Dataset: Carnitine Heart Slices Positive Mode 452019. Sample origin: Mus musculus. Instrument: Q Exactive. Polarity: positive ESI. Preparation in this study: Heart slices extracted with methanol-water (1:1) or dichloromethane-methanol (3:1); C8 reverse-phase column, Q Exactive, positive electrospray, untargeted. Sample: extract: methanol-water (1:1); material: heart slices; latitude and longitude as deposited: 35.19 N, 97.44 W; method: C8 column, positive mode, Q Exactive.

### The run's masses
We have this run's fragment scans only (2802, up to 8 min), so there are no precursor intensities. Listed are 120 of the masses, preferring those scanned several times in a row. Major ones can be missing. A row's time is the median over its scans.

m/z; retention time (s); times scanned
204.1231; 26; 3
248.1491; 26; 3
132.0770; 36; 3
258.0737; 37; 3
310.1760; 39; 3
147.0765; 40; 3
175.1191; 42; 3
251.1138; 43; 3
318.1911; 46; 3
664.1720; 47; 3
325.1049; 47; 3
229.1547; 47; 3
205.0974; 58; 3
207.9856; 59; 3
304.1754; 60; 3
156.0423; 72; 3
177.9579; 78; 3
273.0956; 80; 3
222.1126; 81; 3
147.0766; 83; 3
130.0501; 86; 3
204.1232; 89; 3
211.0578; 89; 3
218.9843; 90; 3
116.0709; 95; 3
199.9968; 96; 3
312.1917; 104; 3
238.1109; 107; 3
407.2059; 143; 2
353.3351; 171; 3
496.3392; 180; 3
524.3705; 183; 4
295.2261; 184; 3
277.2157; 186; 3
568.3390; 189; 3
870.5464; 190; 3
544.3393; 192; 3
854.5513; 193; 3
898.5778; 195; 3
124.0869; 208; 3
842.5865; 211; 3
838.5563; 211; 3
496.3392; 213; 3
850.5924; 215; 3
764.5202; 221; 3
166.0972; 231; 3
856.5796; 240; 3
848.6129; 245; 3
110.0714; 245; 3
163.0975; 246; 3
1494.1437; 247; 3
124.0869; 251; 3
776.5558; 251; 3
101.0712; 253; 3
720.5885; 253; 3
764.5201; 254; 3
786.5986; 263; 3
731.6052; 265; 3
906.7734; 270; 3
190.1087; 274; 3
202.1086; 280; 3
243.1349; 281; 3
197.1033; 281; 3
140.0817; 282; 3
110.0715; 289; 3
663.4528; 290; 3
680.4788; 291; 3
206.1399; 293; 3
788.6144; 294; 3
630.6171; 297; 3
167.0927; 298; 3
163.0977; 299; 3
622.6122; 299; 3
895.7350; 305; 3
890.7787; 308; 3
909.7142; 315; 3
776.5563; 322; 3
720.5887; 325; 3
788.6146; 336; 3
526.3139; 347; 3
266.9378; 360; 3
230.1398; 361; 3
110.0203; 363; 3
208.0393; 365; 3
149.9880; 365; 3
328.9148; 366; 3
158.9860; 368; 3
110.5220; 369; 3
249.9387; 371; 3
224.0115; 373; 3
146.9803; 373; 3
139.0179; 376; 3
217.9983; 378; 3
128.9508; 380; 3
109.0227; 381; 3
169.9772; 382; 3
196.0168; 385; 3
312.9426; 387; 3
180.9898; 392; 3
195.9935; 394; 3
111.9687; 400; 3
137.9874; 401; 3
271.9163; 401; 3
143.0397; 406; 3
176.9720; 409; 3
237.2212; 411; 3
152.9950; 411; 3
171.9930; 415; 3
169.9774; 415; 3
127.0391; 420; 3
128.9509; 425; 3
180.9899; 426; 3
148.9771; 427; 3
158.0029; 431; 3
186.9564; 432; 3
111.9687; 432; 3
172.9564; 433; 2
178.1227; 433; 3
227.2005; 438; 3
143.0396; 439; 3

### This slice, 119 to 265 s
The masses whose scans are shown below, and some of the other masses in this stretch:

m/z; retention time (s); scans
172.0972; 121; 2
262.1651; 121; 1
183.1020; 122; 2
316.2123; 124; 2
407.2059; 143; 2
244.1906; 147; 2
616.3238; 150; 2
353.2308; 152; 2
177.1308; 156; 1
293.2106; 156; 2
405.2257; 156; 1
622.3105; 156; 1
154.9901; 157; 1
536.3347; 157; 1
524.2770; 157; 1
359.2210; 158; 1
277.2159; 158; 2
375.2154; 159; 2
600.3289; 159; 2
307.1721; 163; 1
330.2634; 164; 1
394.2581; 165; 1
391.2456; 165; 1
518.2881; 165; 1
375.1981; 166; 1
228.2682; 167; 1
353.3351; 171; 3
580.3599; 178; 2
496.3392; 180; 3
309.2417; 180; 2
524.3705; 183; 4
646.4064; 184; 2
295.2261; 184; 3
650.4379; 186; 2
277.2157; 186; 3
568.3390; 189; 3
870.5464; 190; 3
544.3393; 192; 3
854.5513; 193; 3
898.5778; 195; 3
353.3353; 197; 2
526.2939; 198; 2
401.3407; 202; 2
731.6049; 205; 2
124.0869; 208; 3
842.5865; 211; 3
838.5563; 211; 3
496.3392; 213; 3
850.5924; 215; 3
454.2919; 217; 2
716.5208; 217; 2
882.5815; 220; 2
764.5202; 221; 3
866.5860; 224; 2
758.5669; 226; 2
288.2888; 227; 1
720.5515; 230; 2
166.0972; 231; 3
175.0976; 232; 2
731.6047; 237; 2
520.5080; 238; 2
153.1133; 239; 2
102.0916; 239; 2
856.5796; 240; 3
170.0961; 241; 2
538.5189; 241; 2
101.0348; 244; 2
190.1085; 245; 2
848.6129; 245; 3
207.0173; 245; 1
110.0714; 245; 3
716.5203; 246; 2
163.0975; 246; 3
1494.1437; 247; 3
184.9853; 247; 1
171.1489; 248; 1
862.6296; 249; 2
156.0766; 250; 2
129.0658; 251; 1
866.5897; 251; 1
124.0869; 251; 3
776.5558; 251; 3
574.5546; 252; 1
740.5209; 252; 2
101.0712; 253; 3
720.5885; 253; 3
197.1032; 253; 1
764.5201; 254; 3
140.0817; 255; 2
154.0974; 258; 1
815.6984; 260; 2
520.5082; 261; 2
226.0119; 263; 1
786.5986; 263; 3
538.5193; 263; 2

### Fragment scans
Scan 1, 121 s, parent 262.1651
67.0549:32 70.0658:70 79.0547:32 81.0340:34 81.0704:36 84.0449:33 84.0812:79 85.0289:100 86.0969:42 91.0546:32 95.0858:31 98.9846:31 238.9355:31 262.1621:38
[M+H]+ of CAR 5:0;O, C12H23NO5 (rule-based lipid annotation). The places of the oxygens and of any double bond are not determined.
Assigned peaks: 67.0549 C5H7+; 70.0658 C4H8N+; 79.0547 C6H7+; 81.0340 C5H5O+; 81.0704 C6H9+; 84.0449 C4H6NO+; 84.0812 C5H10N+; 85.0289 C4H5O2+; 86.0969 C5H12N+; 91.0546 C7H7+; 95.0858 C7H11+

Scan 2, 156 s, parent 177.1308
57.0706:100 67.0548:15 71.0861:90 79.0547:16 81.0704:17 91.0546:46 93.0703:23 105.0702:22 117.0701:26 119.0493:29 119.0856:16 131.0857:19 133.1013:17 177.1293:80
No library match. No formula scored well. By mass alone: 71.0861 C5H11+, 57.0706 C4H9+.

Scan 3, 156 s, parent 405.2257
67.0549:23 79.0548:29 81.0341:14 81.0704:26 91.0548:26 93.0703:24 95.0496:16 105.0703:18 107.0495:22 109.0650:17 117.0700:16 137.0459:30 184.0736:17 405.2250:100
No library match. No formula scored well. By mass alone: 117.0700 C9H9+, 107.0495 C7H7O+, 105.0703 C8H9+, 95.0496 C6H7O+, 93.0703 C7H9+, 91.0548 C7H7+, 81.0704 C6H9+, 81.0341 C5H5O+, 79.0548 C6H7+, 67.0549 C5H7+. Possible markers: 91.0548 (benzyl or tropylium).

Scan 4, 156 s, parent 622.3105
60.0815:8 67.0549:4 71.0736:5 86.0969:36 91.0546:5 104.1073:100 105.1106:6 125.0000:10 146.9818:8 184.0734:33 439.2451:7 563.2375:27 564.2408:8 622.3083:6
A weak lead: PC 22:5;O, C30H50NO9P, [M+Na]+. Confidence 0.55.
Assigned peaks: 60.0815 C3H10N+; 86.0969 C5H12N+; 91.0546 C7H7+; 104.1073 C5H14NO+; 146.9818 C2H5NaO4P+; 563.2375 C27H41NaO9P+; 622.3083 C30H50NNaO9P+ precursor

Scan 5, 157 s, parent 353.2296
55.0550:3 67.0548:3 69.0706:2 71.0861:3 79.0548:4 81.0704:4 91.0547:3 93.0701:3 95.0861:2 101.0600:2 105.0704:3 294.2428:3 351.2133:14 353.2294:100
Composition C18H34NaO5+; not identified further. Confidence 0.90.
Assigned peaks: 55.0550 C4H7+; 67.0548 C5H7+; 69.0706 C5H9+; 71.0861 C5H11+; 79.0548 C6H7+; 81.0704 C6H9+; 91.0547 C7H7+; 93.0701 C7H9+; 95.0861 C7H11+; 101.0600 C5H9O2+; 105.0704 C8H9+; 353.2294 C18H34NaO5+ precursor

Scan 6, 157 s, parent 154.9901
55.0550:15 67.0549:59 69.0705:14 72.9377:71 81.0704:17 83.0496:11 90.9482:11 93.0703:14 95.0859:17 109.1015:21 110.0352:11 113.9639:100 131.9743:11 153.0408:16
Probably not a sample metabolite as such: iron adduct ion, FeC4H7N2O+. Confidence 0.94.

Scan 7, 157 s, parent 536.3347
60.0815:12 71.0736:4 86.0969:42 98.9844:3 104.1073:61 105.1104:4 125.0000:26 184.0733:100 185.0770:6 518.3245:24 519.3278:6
Ion C26H51NO8P+, likely [M+H]+ of C26H50NO8P; structure open. Confidence 0.98. Class: Glycerophospholipids.
Assigned peaks: 60.0815 C3H10N+; 86.0969 C5H12N+; 104.1073 C5H14NO+; 125.0000 C2H6O4P+; 184.0733 C5H15NO4P+; 518.3245 C26H49NO7P+

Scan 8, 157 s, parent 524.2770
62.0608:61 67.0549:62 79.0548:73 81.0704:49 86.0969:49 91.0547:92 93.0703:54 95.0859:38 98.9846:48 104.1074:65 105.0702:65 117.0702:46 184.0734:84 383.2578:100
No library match. Ranked ion formulas (unconfirmed): C27H43NO7P+, score 0.55. If right, neutral C27H42NO7P, [M+H]+. Under C27H43NO7P+: fragments: 184.0734 C5H15NO4P+, 117.0702 C9H9+, 105.0702 C8H9+, 104.1074 C5H14NO+, 98.9846 H4O4P+, 95.0859 C7H11+, 93.0703 C7H9+, 91.0547 C7H7+, 86.0969 C5H12N+, 81.0704 C6H9+, 79.0548 C6H7+, 67.0549 C5H7+, 62.0608 C2H8NO+.

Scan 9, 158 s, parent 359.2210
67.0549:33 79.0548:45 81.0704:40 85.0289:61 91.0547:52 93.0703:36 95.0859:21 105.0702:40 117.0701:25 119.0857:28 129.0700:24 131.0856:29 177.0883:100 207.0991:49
Composition C22H31O4+; not identified further. Confidence 1.00.
Assigned peaks: 67.0549 C5H7+; 79.0548 C6H7+; 81.0704 C6H9+; 85.0289 C4H5O2+; 91.0547 C7H7+; 93.0703 C7H9+; 95.0859 C7H11+; 105.0702 C8H9+; 117.0701 C9H9+; 119.0857 C9H11+; 129.0700 C10H9+; 131.0856 C10H11+

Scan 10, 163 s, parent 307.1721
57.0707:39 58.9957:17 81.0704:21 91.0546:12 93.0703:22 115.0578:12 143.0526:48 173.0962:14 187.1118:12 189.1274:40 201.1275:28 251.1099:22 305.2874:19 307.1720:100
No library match. Ranked ion formulas (unconfirmed): C18H27O2S+, score 0.80. Under C18H27O2S+: assigned ions: 251.1099 C14H19O2S+, 201.1275 C14H17O+, 189.1274 C13H17O+, 187.1118 C13H15O+, 173.0962 C12H13O+, 143.0526 C7H11OS+, 115.0578 C6H11S+, 93.0703 C7H9+, 91.0546 C7H7+, 81.0704 C6H9+, 58.9957 C2H3S+, 57.0707 C4H9+. Precursor loses C4H8 to 251.1099.

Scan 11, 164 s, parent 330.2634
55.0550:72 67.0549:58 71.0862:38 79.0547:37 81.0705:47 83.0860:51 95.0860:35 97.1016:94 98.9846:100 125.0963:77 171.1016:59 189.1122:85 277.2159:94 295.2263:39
Ion C18H36NO4+, likely [M+NH4]+ of C18H32O4; structure open. Confidence 0.89.
Assigned peaks: 55.0550 C4H7+; 67.0549 C5H7+; 71.0862 C5H11+; 79.0547 C6H7+; 81.0705 C6H9+; 83.0860 C6H11+; 95.0860 C7H11+; 97.1016 C7H13+; 125.0963 C8H13O+; 171.1016 C9H15O3+; 189.1122 C9H17O4+; 277.2159 C18H29O2+; 295.2263 C18H31O3+

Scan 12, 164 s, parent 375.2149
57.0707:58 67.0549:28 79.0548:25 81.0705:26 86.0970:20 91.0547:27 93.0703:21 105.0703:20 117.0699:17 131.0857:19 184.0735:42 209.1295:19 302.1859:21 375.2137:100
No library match. No formula scored well. By mass alone: 131.0857 C10H11+, 117.0699 C9H9+, 105.0703 C8H9+, 93.0703 C7H9+, 91.0547 C7H7+, 86.0970 C5H12N+, 81.0705 C6H9+, 79.0548 C6H7+, 67.0549 C5H7+, 57.0707 C4H9+. Possible markers: 91.0547 (benzyl or tropylium).

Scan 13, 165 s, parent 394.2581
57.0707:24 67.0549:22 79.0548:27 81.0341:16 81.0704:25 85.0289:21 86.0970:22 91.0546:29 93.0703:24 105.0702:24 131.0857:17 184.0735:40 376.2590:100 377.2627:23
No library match. No formula scored well. By mass alone: 131.0857 C10H11+, 105.0702 C8H9+, 93.0703 C7H9+, 91.0546 C7H7+, 86.0970 C5H12N+, 85.0289 C4H5O2+, 81.0704 C6H9+, 81.0341 C5H5O+, 79.0548 C6H7+, 67.0549 C5H7+, 57.0707 C4H9+. Possible markers: 91.0546 (benzyl or tropylium).

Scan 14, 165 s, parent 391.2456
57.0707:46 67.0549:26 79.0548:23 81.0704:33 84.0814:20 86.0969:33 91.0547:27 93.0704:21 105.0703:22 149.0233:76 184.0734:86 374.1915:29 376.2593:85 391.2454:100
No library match. No formula scored well. By mass alone: 105.0703 C8H9+, 93.0704 C7H9+, 91.0547 C7H7+, 86.0969 C5H12N+, 84.0814 C5H10N+, 81.0704 C6H9+, 79.0548 C6H7+, 67.0549 C5H7+, 57.0707 C4H9+. Possible markers: 91.0547 (benzyl or tropylium), 84.0814 (lysine or pipecolate immonium).

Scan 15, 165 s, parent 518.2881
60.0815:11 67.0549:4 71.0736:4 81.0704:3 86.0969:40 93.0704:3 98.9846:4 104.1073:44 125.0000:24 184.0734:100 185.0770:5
Best ion formula, uncertain: C25H45NO8P+. Another ion of the same compound would help confirm this. Confidence 0.52.
Assigned peaks: 60.0815 C3H10N+; 67.0549 C5H7+; 86.0969 C5H12N+; 98.9846 H4O4P+; 104.1073 C5H14NO+; 125.0000 C2H6O4P+; 184.0734 C5H15NO4P+

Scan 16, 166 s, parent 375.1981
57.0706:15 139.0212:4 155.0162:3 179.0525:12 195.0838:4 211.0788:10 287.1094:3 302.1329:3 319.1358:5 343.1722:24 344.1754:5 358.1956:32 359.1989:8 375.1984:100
Probably not a sample metabolite as such: iron adduct ion, FeC18H38NOCl+. Confidence 0.62.

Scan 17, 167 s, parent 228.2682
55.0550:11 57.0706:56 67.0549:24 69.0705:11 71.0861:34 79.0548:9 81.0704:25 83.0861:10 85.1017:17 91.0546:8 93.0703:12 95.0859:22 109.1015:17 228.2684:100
Ion C15H34N+, likely [M+NH4]+ of C15H30; structure open.

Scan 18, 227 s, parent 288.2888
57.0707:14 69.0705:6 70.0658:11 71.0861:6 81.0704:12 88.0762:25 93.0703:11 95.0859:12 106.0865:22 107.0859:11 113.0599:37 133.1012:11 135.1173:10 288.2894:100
Composition C17H38NO2+; not identified further. Confidence 0.99.
Assigned peaks: 57.0707 C4H9+; 69.0705 C5H9+; 71.0861 C5H11+; 81.0704 C6H9+; 93.0703 C7H9+; 95.0859 C7H11+; 107.0859 C8H11+; 135.1173 C10H15+; 288.2894 C17H38NO2+ precursor

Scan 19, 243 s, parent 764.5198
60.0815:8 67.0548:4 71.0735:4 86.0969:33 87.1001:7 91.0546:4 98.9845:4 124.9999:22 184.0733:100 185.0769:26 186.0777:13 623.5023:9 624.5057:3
Best ion formula, uncertain: C43H75NO8P+. Confidence 0.76.
Assigned peaks: 60.0815 C3H10N+; 86.0969 C5H12N+; 91.0546 C7H7+; 98.9845 H4O4P+; 124.9999 C2H6O4P+; 184.0733 C5H15NO4P+

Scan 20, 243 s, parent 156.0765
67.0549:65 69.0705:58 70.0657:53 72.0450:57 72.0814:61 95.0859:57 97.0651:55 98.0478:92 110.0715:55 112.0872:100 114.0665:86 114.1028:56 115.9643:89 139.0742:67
Ion C6H10N3O2+, likely [M+H]+ of C6H9N3O2; structure open. Confidence 0.71.
Assigned peaks: 67.0549 C5H7+; 69.0705 C5H9+; 70.0657 C4H8N+; 72.0450 C3H6NO+; 72.0814 C4H10N+; 110.0715 C5H8N3+; 112.0872 C5H10N3+; 114.0665 C4H8N3O+; 139.0742 C6H9N3O+•

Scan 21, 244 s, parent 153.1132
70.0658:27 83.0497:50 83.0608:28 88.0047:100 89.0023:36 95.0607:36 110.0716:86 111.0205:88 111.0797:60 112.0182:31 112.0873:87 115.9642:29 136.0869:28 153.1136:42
Best ion formula, uncertain: C7H13N4+. Confidence 0.83.
Assigned peaks: 70.0658 C4H8N+; 83.0608 C4H7N2+; 95.0607 C5H7N2+; 110.0716 C5H8N3+; 112.0873 C5H10N3+; 136.0869 C7H10N3+; 153.1136 C7H13N4+ precursor

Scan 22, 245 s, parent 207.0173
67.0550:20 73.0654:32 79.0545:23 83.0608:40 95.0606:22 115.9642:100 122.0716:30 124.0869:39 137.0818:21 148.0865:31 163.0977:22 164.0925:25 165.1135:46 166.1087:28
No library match. No formula scored well. By mass alone: 95.0606 C5H7N2+, 83.0608 C4H7N2+.

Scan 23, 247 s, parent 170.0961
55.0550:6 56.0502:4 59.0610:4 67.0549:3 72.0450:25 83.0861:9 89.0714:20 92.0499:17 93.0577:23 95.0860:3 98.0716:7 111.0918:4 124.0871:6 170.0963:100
Composition C12H12N+; not identified further.

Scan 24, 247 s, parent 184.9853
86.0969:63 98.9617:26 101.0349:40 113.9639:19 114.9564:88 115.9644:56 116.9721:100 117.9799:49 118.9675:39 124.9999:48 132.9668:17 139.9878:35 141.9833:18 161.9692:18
Likely inorganic or metal-containing ion. Confidence 0.80.

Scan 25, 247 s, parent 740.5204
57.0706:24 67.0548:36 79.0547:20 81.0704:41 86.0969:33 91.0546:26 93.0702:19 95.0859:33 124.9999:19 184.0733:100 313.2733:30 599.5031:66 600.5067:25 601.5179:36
Best ion formula, uncertain: C41H75NO8P+. Confidence 0.89.
Assigned peaks: 57.0706 C4H9+; 67.0548 C5H7+; 79.0547 C6H7+; 81.0704 C6H9+; 86.0969 C5H12N+; 91.0546 C7H7+; 93.0702 C7H9+; 95.0859 C7H11+; 124.9999 C2H6O4P+; 184.0733 C5H15NO4P+; 313.2733 C19H37O3+; 599.5031 C39H67O4+; 601.5179 C39H69O4+

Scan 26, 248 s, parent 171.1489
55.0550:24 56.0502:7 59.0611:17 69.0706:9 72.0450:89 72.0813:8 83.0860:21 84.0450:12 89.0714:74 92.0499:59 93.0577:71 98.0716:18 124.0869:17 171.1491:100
Ion C9H19N2O+, likely [M+H]+ of C9H18N2O; structure open. Confidence 0.87.
Chance of each structure for C9H18N2O [M+H]+: 3-Cyclohexyl-1,1-dimethylurea, CN(C)C(=O)NC1CCCCC1 0.35; something else 0.65
Assigned peaks: 55.0550 C4H7+; 56.0502 C3H6N+; 59.0611 C2H7N2+; 69.0706 C5H9+; 72.0450 C3H6NO+; 72.0813 C4H10N+; 83.0860 C6H11+; 84.0450 C4H6NO+; 89.0714 C3H9N2O+; 92.0499 C6H6N+; 93.0577 C6H7N+•; 171.1491 C9H19N2O+ precursor

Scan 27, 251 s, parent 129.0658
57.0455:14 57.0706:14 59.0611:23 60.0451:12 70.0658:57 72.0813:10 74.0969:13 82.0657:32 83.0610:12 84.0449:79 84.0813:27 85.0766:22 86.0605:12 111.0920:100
Composition C5H9N2O2+; not identified further. Confidence 1.00.
Chance of each structure for C5H10N2O3 [M+H-H2O]+: Glutamine, NC(=O)CCC(N)C(=O)O 0.18; CC(=O)NCC(N)C(=O)O 0.03; something else 0.79
Assigned peaks: 57.0455 C2H5N2+; 57.0706 C4H9+; 59.0611 C2H7N2+; 60.0451 C2H6NO+; 70.0658 C4H8N+; 83.0610 C4H7N2+; 84.0449 C4H6NO+; 85.0766 C4H9N2+; 86.0605 C4H8NO+

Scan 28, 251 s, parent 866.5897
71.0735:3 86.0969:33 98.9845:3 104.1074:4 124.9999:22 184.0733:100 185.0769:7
A weak lead: PC 40:6;O2, C48H84NO10P, [M+H]+. Confidence 0.70.
Assigned peaks: 86.0969 C5H12N+; 104.1074 C5H14NO+; 124.9999 C2H6O4P+; 184.0733 C5H15NO4P+

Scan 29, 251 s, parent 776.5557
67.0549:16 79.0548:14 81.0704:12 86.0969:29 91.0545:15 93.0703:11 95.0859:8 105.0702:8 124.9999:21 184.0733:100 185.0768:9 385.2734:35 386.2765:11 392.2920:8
Best ion formula, uncertain: C45H79NO7P+. Confidence 0.85. Class: Glycerophospholipids.
Assigned peaks: 67.0549 C5H7+; 79.0548 C6H7+; 81.0704 C6H9+; 86.0969 C5H12N+; 91.0545 C7H7+; 93.0703 C7H9+; 95.0859 C7H11+; 105.0702 C8H9+; 124.9999 C2H6O4P+; 184.0733 C5H15NO4P+; 392.2920 C20H43NO4P+

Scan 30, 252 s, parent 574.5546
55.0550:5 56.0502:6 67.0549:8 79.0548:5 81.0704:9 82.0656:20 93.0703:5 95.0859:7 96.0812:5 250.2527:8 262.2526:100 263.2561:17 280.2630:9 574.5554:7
Likely the lipid Cer 38:2;O2 (C38H73NO3, [M+H-H2O]+). Confidence 0.73.
Assigned peaks: 55.0550 C4H7+; 56.0502 C3H6N+; 67.0549 C5H7+; 79.0548 C6H7+; 81.0704 C6H9+; 82.0656 C5H8N+; 93.0703 C7H9+; 95.0859 C7H11+; 96.0812 C6H10N+; 250.2527 C17H32N+; 262.2526 C18H32N+; 280.2630 C18H34NO+; 574.5554 C38H72NO2+ precursor

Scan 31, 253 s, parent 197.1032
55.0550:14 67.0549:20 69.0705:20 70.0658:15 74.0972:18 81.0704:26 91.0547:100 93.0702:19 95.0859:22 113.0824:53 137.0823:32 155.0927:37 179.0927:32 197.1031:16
Ion C8H13N4O2+, likely [M+H]+ of C8H12N4O2; structure open. A better scan would help confirm this. Confidence 0.72.
Assigned peaks: 55.0550 C4H7+; 67.0549 C5H7+; 69.0705 C5H9+; 70.0658 C4H8N+; 81.0704 C6H9+; 113.0824 C4H9N4+; 137.0823 C6H9N4+; 155.0927 C6H11N4O+; 179.0927 C8H11N4O+; 197.1031 C8H13N4O2+ precursor

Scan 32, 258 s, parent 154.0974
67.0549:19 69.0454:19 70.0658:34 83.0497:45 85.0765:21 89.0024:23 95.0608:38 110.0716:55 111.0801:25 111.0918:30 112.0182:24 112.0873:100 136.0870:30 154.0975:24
Tentatively N-Acetylhistamine, CC(=O)NCCc1c[nH]cn1 or a related isomer (C7H11N3O, [M+H]+). Confidence 0.65.
Chance of each structure for C7H11N3O [M+H]+: N-Acetylhistamine, CC(=O)NCCc1c[nH]cn1 0.43; something else 0.57
Assigned peaks: 67.0549 C5H7+; 69.0454 C3H5N2+; 70.0658 C4H8N+; 83.0497 C5H7O+; 85.0765 C4H9N2+; 95.0608 C5H7N2+; 110.0716 C5H8N3+; 111.0918 C6H11N2+; 112.0873 C5H10N3+; 136.0870 C7H10N3+; 154.0975 C7H12N3O+ precursor

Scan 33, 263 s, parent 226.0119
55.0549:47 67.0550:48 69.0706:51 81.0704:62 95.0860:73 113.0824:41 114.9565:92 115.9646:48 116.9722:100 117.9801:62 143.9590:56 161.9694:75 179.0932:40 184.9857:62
Likely inorganic or metal-containing ion. A better scan would help confirm this. Confidence 0.78.

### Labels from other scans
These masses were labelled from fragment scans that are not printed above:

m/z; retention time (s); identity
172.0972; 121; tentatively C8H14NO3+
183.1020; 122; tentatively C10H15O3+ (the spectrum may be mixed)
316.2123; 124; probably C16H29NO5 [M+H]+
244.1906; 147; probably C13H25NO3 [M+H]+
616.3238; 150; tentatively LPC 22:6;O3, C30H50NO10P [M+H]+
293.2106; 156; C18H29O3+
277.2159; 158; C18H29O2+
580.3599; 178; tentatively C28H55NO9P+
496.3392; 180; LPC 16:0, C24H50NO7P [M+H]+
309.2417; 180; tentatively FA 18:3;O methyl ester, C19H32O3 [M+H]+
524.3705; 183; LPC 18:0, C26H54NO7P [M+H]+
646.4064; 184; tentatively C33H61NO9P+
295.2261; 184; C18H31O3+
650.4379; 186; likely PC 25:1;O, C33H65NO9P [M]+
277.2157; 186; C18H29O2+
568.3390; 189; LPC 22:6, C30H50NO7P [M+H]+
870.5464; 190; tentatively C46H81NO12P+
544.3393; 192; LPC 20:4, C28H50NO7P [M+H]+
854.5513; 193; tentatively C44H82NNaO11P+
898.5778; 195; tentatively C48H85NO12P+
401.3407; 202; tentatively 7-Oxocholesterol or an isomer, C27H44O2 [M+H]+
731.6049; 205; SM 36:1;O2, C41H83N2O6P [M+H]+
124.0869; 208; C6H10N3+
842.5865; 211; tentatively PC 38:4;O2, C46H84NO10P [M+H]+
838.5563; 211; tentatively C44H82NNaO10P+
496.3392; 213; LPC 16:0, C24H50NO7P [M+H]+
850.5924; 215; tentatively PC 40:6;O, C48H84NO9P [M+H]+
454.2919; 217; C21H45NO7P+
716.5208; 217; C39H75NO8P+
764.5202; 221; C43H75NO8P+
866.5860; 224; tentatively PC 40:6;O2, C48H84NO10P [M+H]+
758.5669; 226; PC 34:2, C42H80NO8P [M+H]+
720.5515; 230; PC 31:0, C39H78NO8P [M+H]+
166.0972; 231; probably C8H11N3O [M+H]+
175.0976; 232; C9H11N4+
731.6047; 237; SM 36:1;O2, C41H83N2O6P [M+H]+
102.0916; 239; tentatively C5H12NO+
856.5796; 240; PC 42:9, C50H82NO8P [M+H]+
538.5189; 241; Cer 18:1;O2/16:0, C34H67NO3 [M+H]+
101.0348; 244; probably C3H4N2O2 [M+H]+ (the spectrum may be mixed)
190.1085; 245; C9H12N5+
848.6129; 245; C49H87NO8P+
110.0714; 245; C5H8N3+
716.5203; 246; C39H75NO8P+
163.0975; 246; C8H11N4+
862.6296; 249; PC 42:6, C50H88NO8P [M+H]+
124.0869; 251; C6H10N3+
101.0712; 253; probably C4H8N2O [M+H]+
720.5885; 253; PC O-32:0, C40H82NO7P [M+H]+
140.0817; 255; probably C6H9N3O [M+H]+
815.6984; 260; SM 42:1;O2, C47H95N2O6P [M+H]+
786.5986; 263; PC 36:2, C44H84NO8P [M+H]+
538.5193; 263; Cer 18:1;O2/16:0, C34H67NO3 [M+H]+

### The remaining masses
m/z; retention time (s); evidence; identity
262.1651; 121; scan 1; CAR 5:0;O, C12H23NO5 [M+H]+
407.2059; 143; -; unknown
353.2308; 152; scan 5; C18H34NaO5+
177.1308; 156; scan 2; unknown
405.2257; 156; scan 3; unknown
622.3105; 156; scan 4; tentatively PC 22:5;O, C30H50NO9P [M+Na]+
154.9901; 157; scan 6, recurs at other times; probably an iron adduct ion (perhaps background, or a peak's tail)
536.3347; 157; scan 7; probably C26H50NO8P [M+H]+
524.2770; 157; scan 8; unknown
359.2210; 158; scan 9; C22H31O4+
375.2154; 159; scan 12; unknown
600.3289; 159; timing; probably [M+H]+ of the molecule that gives 622.3105 (tentatively PC 22:5;O)
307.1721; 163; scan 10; unknown
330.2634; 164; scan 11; probably C18H32O4 [M+NH4]+
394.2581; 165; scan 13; unknown
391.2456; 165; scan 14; unknown
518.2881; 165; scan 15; tentatively C25H45NO8P+
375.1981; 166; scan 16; probably an iron adduct ion
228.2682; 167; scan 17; probably C15H30 [M+NH4]+
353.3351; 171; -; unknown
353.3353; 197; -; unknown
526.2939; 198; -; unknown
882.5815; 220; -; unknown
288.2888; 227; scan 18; C17H38NO2+
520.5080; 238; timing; probably [M+H-H2O]+ of the molecule that gives 538.5189 (Cer 18:1;O2/16:0)
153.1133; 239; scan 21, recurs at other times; tentatively C7H13N4+ (perhaps background, or a peak's tail)
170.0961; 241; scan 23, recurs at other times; probably C12H12N+ (perhaps background, or a peak's tail)
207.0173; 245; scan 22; unknown
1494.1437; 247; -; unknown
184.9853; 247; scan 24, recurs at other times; probably an inorganic or metal-containing ion (perhaps background, or a peak's tail)
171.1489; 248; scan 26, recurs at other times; probably C9H18N2O [M+H]+ (perhaps background, or a peak's tail)
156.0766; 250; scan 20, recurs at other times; probably C6H9N3O2 [M+H]+ (perhaps background, or a peak's tail)
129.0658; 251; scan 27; C5H9N2O2+
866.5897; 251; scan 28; tentatively PC 40:6;O2, C48H84NO10P [M+H]+
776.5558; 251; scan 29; tentatively C45H79NO7P+
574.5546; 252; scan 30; likely Cer 38:2;O2, C38H73NO3 [M+H-H2O]+
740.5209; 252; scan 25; tentatively C41H75NO8P+
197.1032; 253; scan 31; probably C8H12N4O2 [M+H]+
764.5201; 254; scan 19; tentatively C43H75NO8P+
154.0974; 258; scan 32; tentatively N-Acetylhistamine or an isomer, C7H11N3O [M+H]+
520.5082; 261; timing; probably [M+H-H2O]+ of the molecule that gives 538.5193 (Cer 18:1;O2/16:0)
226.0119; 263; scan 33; probably an inorganic or metal-containing ion

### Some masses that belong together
- At 156 s, 2 masses probably come from one molecule, tentatively PC 22:5;O (C30H50NO9P): 622.3105 [M+Na]+ and 600.3289 [M+H]+.
- At 241 s, 2 masses probably come from one molecule, Cer 18:1;O2/16:0 (C34H67NO3): 538.5189 [M+H]+ and 520.5080 [M+H-H2O]+.
- At 263 s, 2 masses probably come from one molecule, Cer 18:1;O2/16:0 (C34H67NO3): 538.5193 [M+H]+ and 520.5082 [M+H-H2O]+.